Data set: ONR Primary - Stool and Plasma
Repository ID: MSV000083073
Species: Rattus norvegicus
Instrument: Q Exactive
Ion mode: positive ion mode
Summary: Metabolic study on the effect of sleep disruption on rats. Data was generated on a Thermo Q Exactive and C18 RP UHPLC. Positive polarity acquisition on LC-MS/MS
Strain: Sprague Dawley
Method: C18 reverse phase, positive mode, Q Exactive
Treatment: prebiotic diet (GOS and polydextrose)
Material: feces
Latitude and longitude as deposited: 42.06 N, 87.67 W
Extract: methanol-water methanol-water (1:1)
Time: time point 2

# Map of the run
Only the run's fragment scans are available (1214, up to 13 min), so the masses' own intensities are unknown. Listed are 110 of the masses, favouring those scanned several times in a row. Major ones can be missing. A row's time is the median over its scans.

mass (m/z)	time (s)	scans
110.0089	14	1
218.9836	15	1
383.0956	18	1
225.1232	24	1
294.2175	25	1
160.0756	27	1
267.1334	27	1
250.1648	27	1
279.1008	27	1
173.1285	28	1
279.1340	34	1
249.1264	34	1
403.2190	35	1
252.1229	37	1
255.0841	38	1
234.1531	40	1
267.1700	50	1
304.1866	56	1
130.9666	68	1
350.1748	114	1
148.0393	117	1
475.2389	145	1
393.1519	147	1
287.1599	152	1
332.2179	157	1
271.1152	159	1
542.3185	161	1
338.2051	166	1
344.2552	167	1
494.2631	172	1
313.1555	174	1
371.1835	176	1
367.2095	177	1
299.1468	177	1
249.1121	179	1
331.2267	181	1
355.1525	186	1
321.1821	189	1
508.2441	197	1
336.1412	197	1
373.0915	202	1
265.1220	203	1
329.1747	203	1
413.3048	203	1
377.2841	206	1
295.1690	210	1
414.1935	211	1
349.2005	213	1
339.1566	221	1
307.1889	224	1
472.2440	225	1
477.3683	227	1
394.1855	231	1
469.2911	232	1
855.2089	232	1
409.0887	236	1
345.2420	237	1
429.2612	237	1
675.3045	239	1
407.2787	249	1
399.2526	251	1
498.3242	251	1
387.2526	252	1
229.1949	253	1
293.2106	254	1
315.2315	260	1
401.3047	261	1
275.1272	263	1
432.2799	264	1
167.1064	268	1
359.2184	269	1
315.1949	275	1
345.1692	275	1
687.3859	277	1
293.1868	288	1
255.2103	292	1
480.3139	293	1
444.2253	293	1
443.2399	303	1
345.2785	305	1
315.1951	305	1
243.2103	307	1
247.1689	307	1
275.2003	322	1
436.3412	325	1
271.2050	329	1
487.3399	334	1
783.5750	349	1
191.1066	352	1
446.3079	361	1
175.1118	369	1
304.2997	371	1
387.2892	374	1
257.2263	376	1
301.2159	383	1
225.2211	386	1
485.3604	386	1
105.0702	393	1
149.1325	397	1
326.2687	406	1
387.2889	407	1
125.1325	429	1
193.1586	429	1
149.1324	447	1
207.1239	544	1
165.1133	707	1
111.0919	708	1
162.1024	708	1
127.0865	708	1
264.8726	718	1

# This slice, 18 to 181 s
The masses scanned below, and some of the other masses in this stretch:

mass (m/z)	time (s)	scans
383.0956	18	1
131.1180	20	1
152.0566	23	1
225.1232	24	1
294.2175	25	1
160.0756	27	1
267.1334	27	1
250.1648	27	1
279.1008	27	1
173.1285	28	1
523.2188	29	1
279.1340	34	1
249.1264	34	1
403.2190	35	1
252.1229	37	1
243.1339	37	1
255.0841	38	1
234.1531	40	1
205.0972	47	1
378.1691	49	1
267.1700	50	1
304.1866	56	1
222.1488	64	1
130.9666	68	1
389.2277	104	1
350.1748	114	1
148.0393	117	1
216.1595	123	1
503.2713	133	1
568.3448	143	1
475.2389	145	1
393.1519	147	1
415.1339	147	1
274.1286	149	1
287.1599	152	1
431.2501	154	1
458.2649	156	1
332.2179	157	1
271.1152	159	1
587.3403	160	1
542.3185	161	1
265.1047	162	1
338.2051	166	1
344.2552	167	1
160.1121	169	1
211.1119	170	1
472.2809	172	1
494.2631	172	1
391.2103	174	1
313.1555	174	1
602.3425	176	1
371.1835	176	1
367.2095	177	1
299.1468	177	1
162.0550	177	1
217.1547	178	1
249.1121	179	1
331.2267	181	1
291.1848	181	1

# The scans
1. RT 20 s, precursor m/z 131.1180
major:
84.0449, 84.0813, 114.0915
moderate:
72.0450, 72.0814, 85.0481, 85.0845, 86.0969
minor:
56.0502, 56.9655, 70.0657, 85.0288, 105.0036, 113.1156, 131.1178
Ion C6H15N2O+, likely [M+H]+ of C6H14N2O; structure open. Estimated probability 0.95.
Annotated peaks: 56.0502: C3H6N+ loss of C3H9NO; 70.0657: C4H8N+ loss of C2H7NO; 72.0450: C3H6NO+ loss of C3H9N; 72.0814: C4H10N+ loss of C2H5NO; 84.0813: C5H10N+ loss of CH5NO; 86.0969: C5H12N+ loss of CH3NO; 114.0915: C6H12NO+ loss of NH3; 131.1178: C6H15N2O+ (precursor)
Chance of each structure for C6H14N2O [M+H]+: N-acetylputrescine, CC(=O)NCCCCN, p=0.38; NCCCCNCC=O (in silico), p=0.06; other, p=0.56

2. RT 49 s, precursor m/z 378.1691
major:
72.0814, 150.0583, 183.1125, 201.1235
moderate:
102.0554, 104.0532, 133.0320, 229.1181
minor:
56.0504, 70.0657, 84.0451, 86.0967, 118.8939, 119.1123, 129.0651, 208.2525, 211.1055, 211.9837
Tentatively Glu-Val-Met, CSCCC(NC(=O)C(NC(=O)C(N)CCC(=O)O)C(C)C)C(=O)O or a related isomer (C15H27N3O6S, [M+H]+). Estimated probability 0.53.
Annotated peaks: 56.0504: C3H6N+; 70.0657: C4H8N+; 72.0814: C4H10N+; 84.0451: C4H6NO+; 86.0967: C5H12N+; 102.0554: C4H8NO2+; 104.0532: C4H10NS+; 129.0651: C5H9N2O2+; 133.0320: C5H9O2S+; 150.0583: C5H12NO2S+; 183.1125: C9H15N2O2+ loss of C6H13NO4S; 201.1235: C9H17N2O3+ loss of C6H11NO3S; 229.1181: C10H17N2O4+ loss of C5H11NO2S

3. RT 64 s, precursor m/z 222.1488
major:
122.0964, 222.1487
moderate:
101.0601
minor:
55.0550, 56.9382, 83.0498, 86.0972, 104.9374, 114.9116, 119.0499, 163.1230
The ion is C13H20NO2+. Estimated probability 1.00.
Annotated peaks: 55.0550: C4H7+ loss of C9H13NO2; 83.0498: C5H7O+ loss of C8H13NO; 86.0972: C5H12N+ loss of C8H8O2; 101.0601: C5H9O2+ loss of C8H11N; 119.0499: C8H7O+ loss of C5H13NO; 122.0964: C8H12N+ loss of C5H8O2; 222.1487: C13H20NO2+ (precursor)
Chance of each structure for C13H20NO2 [M]+: Cc1cc(C)[n+](CCCCC(=O)O)c(C)c1 (in silico), p=0.14; other, p=0.86

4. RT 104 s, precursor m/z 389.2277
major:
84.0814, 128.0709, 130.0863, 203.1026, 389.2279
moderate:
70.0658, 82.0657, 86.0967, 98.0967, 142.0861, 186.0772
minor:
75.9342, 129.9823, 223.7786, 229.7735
Ion C18H33N2O7+, likely [M+H]+ of C18H32N2O7; structure open. Estimated probability 0.94.
Annotated peaks: 70.0658: C4H8N+; 82.0657: C5H8N+; 84.0814: C5H10N+; 86.0967: C5H12N+; 98.0967: C6H12N+; 128.0709: C6H10NO2+; 130.0863: C6H12NO2+; 142.0861: C7H12NO2+; 203.1026: C8H15N2O4+ loss of C10H18O3; 389.2279: C18H33N2O7+ (precursor)

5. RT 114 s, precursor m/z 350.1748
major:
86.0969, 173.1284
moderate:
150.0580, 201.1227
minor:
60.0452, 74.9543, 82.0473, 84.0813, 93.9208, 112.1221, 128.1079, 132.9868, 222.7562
Ion C14H28N3O5S+, likely [M+H]+ of C14H27N3O5S; structure open. Estimated probability 0.97.
Annotated peaks: 60.0452: C2H6NO+; 84.0813: C5H10N+; 86.0969: C5H12N+; 128.1079: C7H14NO+; 150.0580: C5H12NO2S+; 173.1284: C8H17N2O2+ loss of C6H11NO3S; 201.1227: C9H17N2O3+ loss of C5H11NO2S
Chance of each structure for C14H27N3O5S [M+H]+: Ser-Ile-Met, CCC(C)C(NC(=O)C(N)CO)C(=O)NC(CCSC)C(=O)O, p=0.11; Ser-Leu-Met, CSCCC(NC(=O)C(CC(C)C)NC(=O)C(N)CO)C(=O)O, p=0.06; other, p=0.83

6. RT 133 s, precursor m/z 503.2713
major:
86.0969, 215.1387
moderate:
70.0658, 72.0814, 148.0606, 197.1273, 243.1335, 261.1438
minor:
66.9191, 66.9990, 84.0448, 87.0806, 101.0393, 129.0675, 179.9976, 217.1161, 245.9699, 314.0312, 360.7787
Ion C22H39N4O9+, likely [M+H]+ of C22H38N4O9; structure open. Estimated probability 0.96.
Annotated peaks: 70.0658: C4H8N+; 72.0814: C4H10N+; 84.0448: C4H6NO+; 86.0969: C5H12N+; 87.0806: C5H11O+; 101.0393: C8H5+; 148.0606: C5H10NO4+; 215.1387: C10H19N2O3+; 243.1335: C11H19N2O4+; 261.1438: C11H21N2O5+

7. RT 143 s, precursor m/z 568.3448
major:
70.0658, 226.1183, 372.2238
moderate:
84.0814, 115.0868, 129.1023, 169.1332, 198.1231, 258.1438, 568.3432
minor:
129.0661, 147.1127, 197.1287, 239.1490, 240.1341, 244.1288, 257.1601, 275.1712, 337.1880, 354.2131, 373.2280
Likely CC(C)C(NC(=O)C1CCCN1)C(=O)N1CCCC1C(=O)NC(CCC(N)=O)C(=O)NC(CCCCN)C(=O)O or a close isomer (C26H45N7O7, [M+H]+). Estimated probability 0.75. Likely class: Polypeptides.
Annotated peaks: 70.0658: C4H8N+; 84.0814: C5H10N+; 115.0868: C5H11N2O+; 129.0661: C5H9N2O2+; 129.1023: C6H13N2O+; 147.1127: C6H15N2O2+; 169.1332: C9H17N2O+; 197.1287: C10H17N2O2+; 198.1231: C9H16N3O2+; 226.1183: C10H16N3O3+; 239.1490: C10H23O6+; 240.1341: C11H18N3O3+; 244.1288: C10H18N3O4+; 257.1601: C11H21N4O3+; 258.1438: C9H18N6O3+•; 275.1712: C11H23N4O4+; 337.1880: C16H25N4O4+; 354.2131: C16H28N5O4+; 372.2238: C16H30N5O5+ loss of C10H16N2O2; 568.3432: C26H46N7O7+ (precursor)

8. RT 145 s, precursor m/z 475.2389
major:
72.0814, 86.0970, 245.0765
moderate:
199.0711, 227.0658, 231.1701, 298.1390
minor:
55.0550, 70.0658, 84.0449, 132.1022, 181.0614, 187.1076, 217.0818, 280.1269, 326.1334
Ion C20H35N4O9+, likely [M+H]+ of C20H34N4O9; structure open. Estimated probability 0.98.
Annotated peaks: 55.0550: C4H7+; 70.0658: C4H8N+; 72.0814: C4H10N+; 84.0449: C4H6NO+; 86.0970: C5H12N+; 132.1022: C6H14NO2+; 181.0614: C8H9N2O3+; 187.1076: C8H15N2O3+; 199.0711: C8H11N2O4+; 217.0818: C8H13N2O5+; 227.0658: C9H11N2O5+; 231.1701: C11H23N2O3+; 245.0765: C9H13N2O6+; 298.1390: C13H20N3O5+ loss of C7H15NO4

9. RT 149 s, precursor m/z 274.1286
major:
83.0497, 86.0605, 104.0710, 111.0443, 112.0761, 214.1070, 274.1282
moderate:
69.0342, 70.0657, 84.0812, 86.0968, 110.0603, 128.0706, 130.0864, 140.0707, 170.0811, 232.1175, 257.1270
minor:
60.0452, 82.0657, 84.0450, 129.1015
The ion is C12H20NO6+. Estimated probability 0.99.
Annotated peaks: 60.0452: C2H6NO+; 69.0342: C4H5O+; 70.0657: C4H8N+; 82.0657: C5H8N+ loss of C7H12O6; 83.0497: C5H7O+ loss of C7H13NO5; 84.0450: C4H6NO+ loss of C8H14O5; 84.0812: C5H10N+ loss of C7H10O6; 86.0605: C4H8NO+ loss of C8H12O5; 86.0968: C5H12N+ loss of C7H8O6; 104.0710: C4H10NO2+ loss of C8H10O4; 110.0603: C6H8NO+ loss of C6H12O5; 111.0443: C6H7O2+ loss of C6H13NO4; 112.0761: C6H10NO+ loss of C6H10O5; 128.0706: C6H10NO2+ loss of C6H10O4; 130.0864: C6H12NO2+ loss of C6H8O4; 140.0707: C7H10NO2+ loss of C5H10O4; 170.0811: C8H12NO3+ loss of C4H8O3; 214.1070: C10H16NO4+ loss of C2H4O2; 232.1175: C10H18NO5+ loss of C2H2O; 274.1282: C12H20NO6+ (precursor)

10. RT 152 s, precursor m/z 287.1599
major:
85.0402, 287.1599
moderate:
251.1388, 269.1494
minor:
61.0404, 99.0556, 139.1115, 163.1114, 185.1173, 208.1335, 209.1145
Tentative composition C13H23N2O5+. Estimated probability 0.72.
Annotated peaks: 85.0402: C3H5N2O+; 99.0556: C4H7N2O+ loss of C9H16O4; 139.1115: C9H15O+ loss of C4H8N2O4; 163.1114: C11H15O+ loss of C2H8N2O4; 185.1173: C10H17O3+ loss of C3H6N2O2; 208.1335: C12H18NO2+ loss of CH5NO3; 251.1388: C13H19N2O3+ loss of 2 H2O; 269.1494: C13H21N2O4+ loss of H2O; 287.1599: C13H23N2O5+ (precursor)

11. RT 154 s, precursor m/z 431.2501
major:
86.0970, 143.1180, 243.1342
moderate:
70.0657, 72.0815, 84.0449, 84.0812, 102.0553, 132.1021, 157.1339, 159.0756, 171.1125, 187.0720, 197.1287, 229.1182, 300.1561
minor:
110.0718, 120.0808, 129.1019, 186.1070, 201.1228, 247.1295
Ion C19H35N4O7+, likely [M+H]+ of C19H34N4O7; structure open. Estimated probability 0.99.
Annotated peaks: 70.0657: C4H8N+; 72.0815: C4H10N+; 84.0449: C4H6NO+; 84.0812: C5H10N+; 86.0970: C5H12N+; 102.0553: C4H8NO2+; 110.0718: C5H8N3+; 120.0808: C8H10N+; 129.1019: C6H13N2O+; 132.1021: C6H14NO2+; 143.1180: C7H15N2O+; 157.1339: C8H17N2O+; 159.0756: C6H11N2O3+; 171.1125: C8H15N2O2+; 187.0720: C7H11N2O4+; 197.1287: C10H17N2O2+; 201.1228: C9H17N2O3+; 229.1182: C10H17N2O4+; 243.1342: C11H19N2O4+ loss of C8H16N2O3; 247.1295: C10H19N2O5+ loss of C9H16N2O2; 300.1561: C13H22N3O5+ loss of C6H13NO2

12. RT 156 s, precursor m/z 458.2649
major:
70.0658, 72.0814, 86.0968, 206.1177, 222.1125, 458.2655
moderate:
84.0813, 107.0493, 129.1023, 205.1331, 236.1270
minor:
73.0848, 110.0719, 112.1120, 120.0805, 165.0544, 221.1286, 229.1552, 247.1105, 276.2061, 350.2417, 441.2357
Ion C25H36N3O5+, likely [M+H]+ of C25H35N3O5; structure open. Estimated probability 0.92. Likely class: Phenols.
Annotated peaks: 70.0658: C4H8N+; 72.0814: C4H10N+; 84.0813: C5H10N+; 86.0968: C5H12N+; 107.0493: C7H7O+; 110.0719: C5H8N3+; 112.1120: C7H14N+; 120.0805: C8H10N+; 129.1023: C6H13N2O+; 165.0544: C9H9O3+; 205.1331: C12H17N2O+; 206.1177: C12H16NO2+; 221.1286: C12H17N2O2+; 222.1125: C12H16NO3+; 229.1552: C11H21N2O3+; 458.2655: C25H36N3O5+ (precursor)

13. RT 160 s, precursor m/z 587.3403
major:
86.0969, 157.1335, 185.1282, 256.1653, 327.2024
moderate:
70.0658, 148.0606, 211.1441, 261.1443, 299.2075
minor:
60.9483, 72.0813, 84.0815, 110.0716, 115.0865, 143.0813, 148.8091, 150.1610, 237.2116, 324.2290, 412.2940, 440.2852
Fragments with one fitting formula: 157.1335 C8H17N2O+, 148.0606 C5H10NO4+, 143.0813 C6H11N2O2+, 115.0865 C5H11N2O+, 110.0716 C5H8N3+, 86.0969 C5H12N+, 72.0813 C4H10N+. Ranked ion formulas (unconfirmed): C26H47N6O9+ 0.12.

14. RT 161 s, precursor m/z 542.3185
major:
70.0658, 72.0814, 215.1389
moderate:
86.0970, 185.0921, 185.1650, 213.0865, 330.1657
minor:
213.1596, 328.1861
Ion C25H44N5O8+, likely [M+H]+ of C25H43N5O8; structure open. Estimated probability 0.98.
Annotated peaks: 70.0658: C4H8N+; 72.0814: C4H10N+; 86.0970: C5H12N+; 185.0921: C8H13N2O3+; 185.1650: C10H21N2O+; 213.0865: C9H13N2O4+; 213.1596: C11H21N2O2+; 215.1389: C10H19N2O3+; 328.1861: C15H26N3O5+; 330.1657: C14H24N3O6+
Chance of each structure for C25H43N5O8 [M+H]+: CCC(C)C(NC(=O)C(N)C(C)C)C(=O)NC(CC(=O)O)C(=O)N1CCCC1C(=O)NC(C(=O)O)C(C)C (in silico), p=0.06; CC(C)CC(NC(=O)C(N)C(C)C)C(=O)NC(CC(=O)O)C(=O)N1CCCC1C(=O)NC(C(=O)O)C(C)C (in silico), p=0.04; other, p=0.90

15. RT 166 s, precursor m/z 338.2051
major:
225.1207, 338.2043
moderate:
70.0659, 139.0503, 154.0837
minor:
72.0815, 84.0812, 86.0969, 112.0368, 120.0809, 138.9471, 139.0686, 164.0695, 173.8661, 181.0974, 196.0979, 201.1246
Ion C15H29N3NaO4+, likely [M+Na]+ of C15H29N3O4; structure open. Estimated probability 0.93.
Annotated peaks: 70.0659: C4H8N+; 72.0815: C4H10N+; 84.0812: C5H10N+; 86.0969: C5H12N+; 112.0368: C3H7NNaO2+; 120.0809: C8H10N+; 139.0503: C6H7N2O2+; 154.0837: C6H13NNaO2+ loss of C9H16N2O2; 181.0974: C9H13N2O2+; 201.1246: C12H18NaO+ loss of C3H11N3O3; 225.1207: C9H18N2NaO3+ loss of C6H11NO; 338.2043: C15H29N3NaO4+ (precursor)

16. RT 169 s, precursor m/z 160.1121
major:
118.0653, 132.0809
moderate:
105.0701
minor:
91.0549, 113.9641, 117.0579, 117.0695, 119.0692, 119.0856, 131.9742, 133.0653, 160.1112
The ion is C11H14N+. Estimated probability 0.98.
Annotated peaks: 91.0549: C7H7+ loss of C4H7N; 105.0701: C8H9+ loss of C3H5N; 117.0695: C9H9+ loss of C2H5N; 118.0653: C8H8N+ loss of C3H6; 119.0856: C9H11+ loss of C2H3N; 132.0809: C9H10N+ loss of C2H4; 160.1112: C11H14N+ (precursor)

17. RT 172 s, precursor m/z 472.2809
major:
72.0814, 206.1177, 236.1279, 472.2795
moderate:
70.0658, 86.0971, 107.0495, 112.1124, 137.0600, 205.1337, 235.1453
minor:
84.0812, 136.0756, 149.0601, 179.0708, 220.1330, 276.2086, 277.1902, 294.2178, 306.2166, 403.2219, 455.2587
Ion C26H38N3O5+, likely [M+H]+ of C26H37N3O5; structure open. Estimated probability 0.93.
Annotated peaks: 70.0658: C4H8N+; 72.0814: C4H10N+; 84.0812: C5H10N+; 86.0971: C5H12N+; 107.0495: C7H7O+; 112.1124: C7H14N+; 136.0756: C8H10NO+; 137.0600: C8H9O2+; 149.0601: C9H9O2+; 179.0708: C10H11O3+; 205.1337: C12H17N2O+; 206.1177: C12H16NO2+; 220.1330: C13H18NO2+; 236.1279: C13H18NO3+; 277.1902: C16H25N2O2+ loss of C10H13NO3; 294.2178: C16H28N3O2+ loss of C10H10O3; 403.2219: C22H31N2O5+ loss of C4H7N; 472.2795: C26H38N3O5+ (precursor)
Chance of each structure for C26H37N3O5 [M+H]+: COc1cc(CCC(=O)NCCCN(CCCCN)C(=O)CCc2ccc(O)cc2)ccc1O (in silico), p=0.12; COc1cc(CCC(=O)N(CCCCN)CCCNC(=O)CCc2ccc(O)cc2)ccc1O (in silico), p=0.05; other, p=0.83

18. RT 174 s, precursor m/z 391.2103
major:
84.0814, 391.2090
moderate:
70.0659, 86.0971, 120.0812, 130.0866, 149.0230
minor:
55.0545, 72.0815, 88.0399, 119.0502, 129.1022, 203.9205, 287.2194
Fragments with one fitting formula: 130.0866 C6H12NO2+, 129.1022 C6H13N2O+, 120.0812 C8H10N+, 88.0399 C3H6NO2+, 55.0545 C4H7+.

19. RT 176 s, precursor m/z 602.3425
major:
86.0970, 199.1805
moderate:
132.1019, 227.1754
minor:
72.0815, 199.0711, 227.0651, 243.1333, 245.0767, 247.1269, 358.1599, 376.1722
Fragments with one fitting formula: 132.1019 C6H14NO2+, 86.0970 C5H12N+. Ranked ion formulas (unconfirmed): C32H48N3O8+ 0.15.

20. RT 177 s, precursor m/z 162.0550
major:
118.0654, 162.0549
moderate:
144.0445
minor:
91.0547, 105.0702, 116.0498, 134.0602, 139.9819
[M+H]+, C9H7NO2, O=C(O)c1c[nH]c2ccccc12, Indole-3-carboxylic acid [level 2] Stereochemistry is not determined.
Annotated peaks: 91.0547: C7H7+ loss of C2HNO2; 116.0498: C8H6N+ loss of CH2O2; 118.0654: C8H8N+ loss of CO2; 134.0602: C8H8NO+ loss of CO; 144.0445: C9H6NO+ loss of H2O; 162.0549: C9H8NO2+ (precursor)

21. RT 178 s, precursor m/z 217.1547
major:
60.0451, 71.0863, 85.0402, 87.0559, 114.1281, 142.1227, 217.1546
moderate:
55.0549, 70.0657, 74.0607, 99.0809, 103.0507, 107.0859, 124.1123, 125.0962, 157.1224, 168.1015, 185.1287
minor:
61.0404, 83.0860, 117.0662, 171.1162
Level 3: related to the [M+NH4]+ ion of prima-1, O=C1C2CCN(CC2)C1(CO)CO, with +CH2 (+14.0157 Da). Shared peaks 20, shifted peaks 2. Likely C10H17NO3, observed as [M+NH4]+. Most simply one more CH2 (methylated form or homolog), position undetermined. The scaffold is a hypothesis.
Annotated peaks: 55.0549: C4H7+ loss of C6H14N2O3; 60.0451: C2H6NO+ loss of C8H15NO2; 71.0863: C5H11+ loss of C5H10N2O3; 74.0607: C3H8NO+ loss of C7H13NO2; 83.0860: C6H11+ loss of C4H10N2O3; 85.0402: C3H5N2O+ loss of C7H16O2; 87.0559: C3H7N2O+ loss of C7H14O2; 99.0809: C6H11O+ loss of C4H10N2O2; 103.0507: C3H7N2O2+ loss of C7H14O; 107.0859: C8H11+; 114.1281: C7H16N+ loss of C3H5NO3; 124.1123: C8H14N+ loss of C2H7NO3; 125.0962: C8H13O+ loss of C2H8N2O2; 142.1227: C8H16NO+ loss of C2H5NO2; 157.1224: C9H17O2+ loss of CH4N2O; 168.1015: C9H14NO2+; 185.1287: C9H17N2O2+ loss of CH4O; 217.1546: C10H21N2O3+ (precursor)

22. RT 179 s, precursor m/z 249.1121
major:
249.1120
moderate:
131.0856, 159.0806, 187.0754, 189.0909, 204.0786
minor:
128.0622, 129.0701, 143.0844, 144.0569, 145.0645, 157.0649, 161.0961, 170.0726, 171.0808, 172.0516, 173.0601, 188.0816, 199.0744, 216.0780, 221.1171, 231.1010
The ion is C14H17O4+. Estimated probability 1.00.
Annotated peaks: 128.0622: C10H8+•; 129.0701: C10H9+ loss of C4H8O4; 131.0856: C10H11+ loss of C4H6O4; 145.0645: C10H9O+ loss of C4H8O3; 157.0649: C11H9O+ loss of C3H8O3; 159.0806: C11H11O+ loss of C3H6O3; 161.0961: C11H13O+ loss of C3H4O3; 170.0726: C12H10O+•; 171.0808: C12H11O+ loss of C2H6O3; 173.0601: C11H9O2+ loss of C3H8O2; 187.0754: C12H11O2+ loss of C2H6O2; 189.0909: C12H13O2+ loss of C2H4O2; 204.0786: C12H12O3+•; 216.0780: C13H12O3+•; 221.1171: C13H17O3+ loss of CO; 231.1010: C14H15O3+ loss of H2O; 249.1120: C14H17O4+ (precursor)

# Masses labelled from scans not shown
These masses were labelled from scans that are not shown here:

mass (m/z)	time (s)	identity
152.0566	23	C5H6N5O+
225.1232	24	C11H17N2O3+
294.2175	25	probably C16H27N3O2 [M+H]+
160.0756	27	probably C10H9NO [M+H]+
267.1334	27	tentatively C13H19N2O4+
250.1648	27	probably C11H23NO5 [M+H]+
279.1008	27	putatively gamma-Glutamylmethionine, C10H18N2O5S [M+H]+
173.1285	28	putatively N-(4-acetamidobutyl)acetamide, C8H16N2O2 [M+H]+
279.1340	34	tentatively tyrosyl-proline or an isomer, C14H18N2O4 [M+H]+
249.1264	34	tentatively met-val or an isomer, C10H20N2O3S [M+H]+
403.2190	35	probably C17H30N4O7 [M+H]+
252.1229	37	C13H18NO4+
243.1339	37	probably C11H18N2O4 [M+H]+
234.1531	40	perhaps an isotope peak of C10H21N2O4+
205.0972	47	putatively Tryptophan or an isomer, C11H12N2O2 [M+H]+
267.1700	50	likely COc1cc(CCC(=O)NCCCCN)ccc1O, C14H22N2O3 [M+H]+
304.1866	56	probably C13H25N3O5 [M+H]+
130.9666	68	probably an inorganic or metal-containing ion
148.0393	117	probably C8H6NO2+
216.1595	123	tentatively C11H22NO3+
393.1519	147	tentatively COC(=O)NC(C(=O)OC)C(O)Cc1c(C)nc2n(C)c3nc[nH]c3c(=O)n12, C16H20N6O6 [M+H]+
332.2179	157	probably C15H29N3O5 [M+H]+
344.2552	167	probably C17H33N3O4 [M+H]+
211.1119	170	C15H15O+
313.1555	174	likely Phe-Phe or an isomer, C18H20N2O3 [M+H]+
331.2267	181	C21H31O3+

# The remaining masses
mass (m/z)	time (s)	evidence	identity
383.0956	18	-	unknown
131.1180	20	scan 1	probably C6H14N2O [M+H]+
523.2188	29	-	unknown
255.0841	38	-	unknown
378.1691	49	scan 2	tentatively Glu-Val-Met or an isomer, C15H27N3O6S [M+H]+
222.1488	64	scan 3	C13H20NO2+
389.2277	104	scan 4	probably C18H32N2O7 [M+H]+
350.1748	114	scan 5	probably C14H27N3O5S [M+H]+
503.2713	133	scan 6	probably C22H38N4O9 [M+H]+
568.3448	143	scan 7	likely CC(C)C(NC(=O)C1CCCN1)C(=O)N1CCCC1C(=O)NC(CCC(N)=O)C(=O)NC(CCCCN)C(=O)O or an isomer, C26H45N7O7 [M+H]+
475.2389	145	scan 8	probably C20H34N4O9 [M+H]+
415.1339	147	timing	probably [M+Na]+ of the molecule that gives 393.1519 (C16H20N6O6)
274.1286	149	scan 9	C12H20NO6+
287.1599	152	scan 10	tentatively C13H23N2O5+
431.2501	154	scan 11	probably C19H34N4O7 [M+H]+
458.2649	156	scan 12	probably C25H35N3O5 [M+H]+
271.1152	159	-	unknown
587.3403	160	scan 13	unknown
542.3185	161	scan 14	probably C25H43N5O8 [M+H]+
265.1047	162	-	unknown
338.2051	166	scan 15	probably C15H29N3O4 [M+Na]+
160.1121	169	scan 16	C11H14N+
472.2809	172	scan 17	probably C26H37N3O5 [M+H]+
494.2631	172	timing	probably [M+Na]+ of the molecule that gives 472.2809 (C26H37N3O5)
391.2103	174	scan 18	unknown
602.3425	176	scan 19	unknown
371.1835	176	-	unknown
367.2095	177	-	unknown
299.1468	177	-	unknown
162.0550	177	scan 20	putatively Indole-3-carboxylic acid, C9H7NO2 [M+H]+
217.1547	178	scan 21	probably C10H17NO3 [M+NH4]+
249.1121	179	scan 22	C14H17O4+
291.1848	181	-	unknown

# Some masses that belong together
- At 147 s, 2 masses probably come from one molecule, tentatively COC(=O)NC(C(=O)OC)C(O)Cc1c(C)nc2n(C)c3nc[nH]c3c(=O)n12 (C16H20N6O6): 393.1519 [M+H]+ and 415.1339 [M+Na]+.
- At 172 s, 2 masses probably come from one molecule, C26H37N3O5: 472.2809 [M+H]+ and 494.2631 [M+Na]+.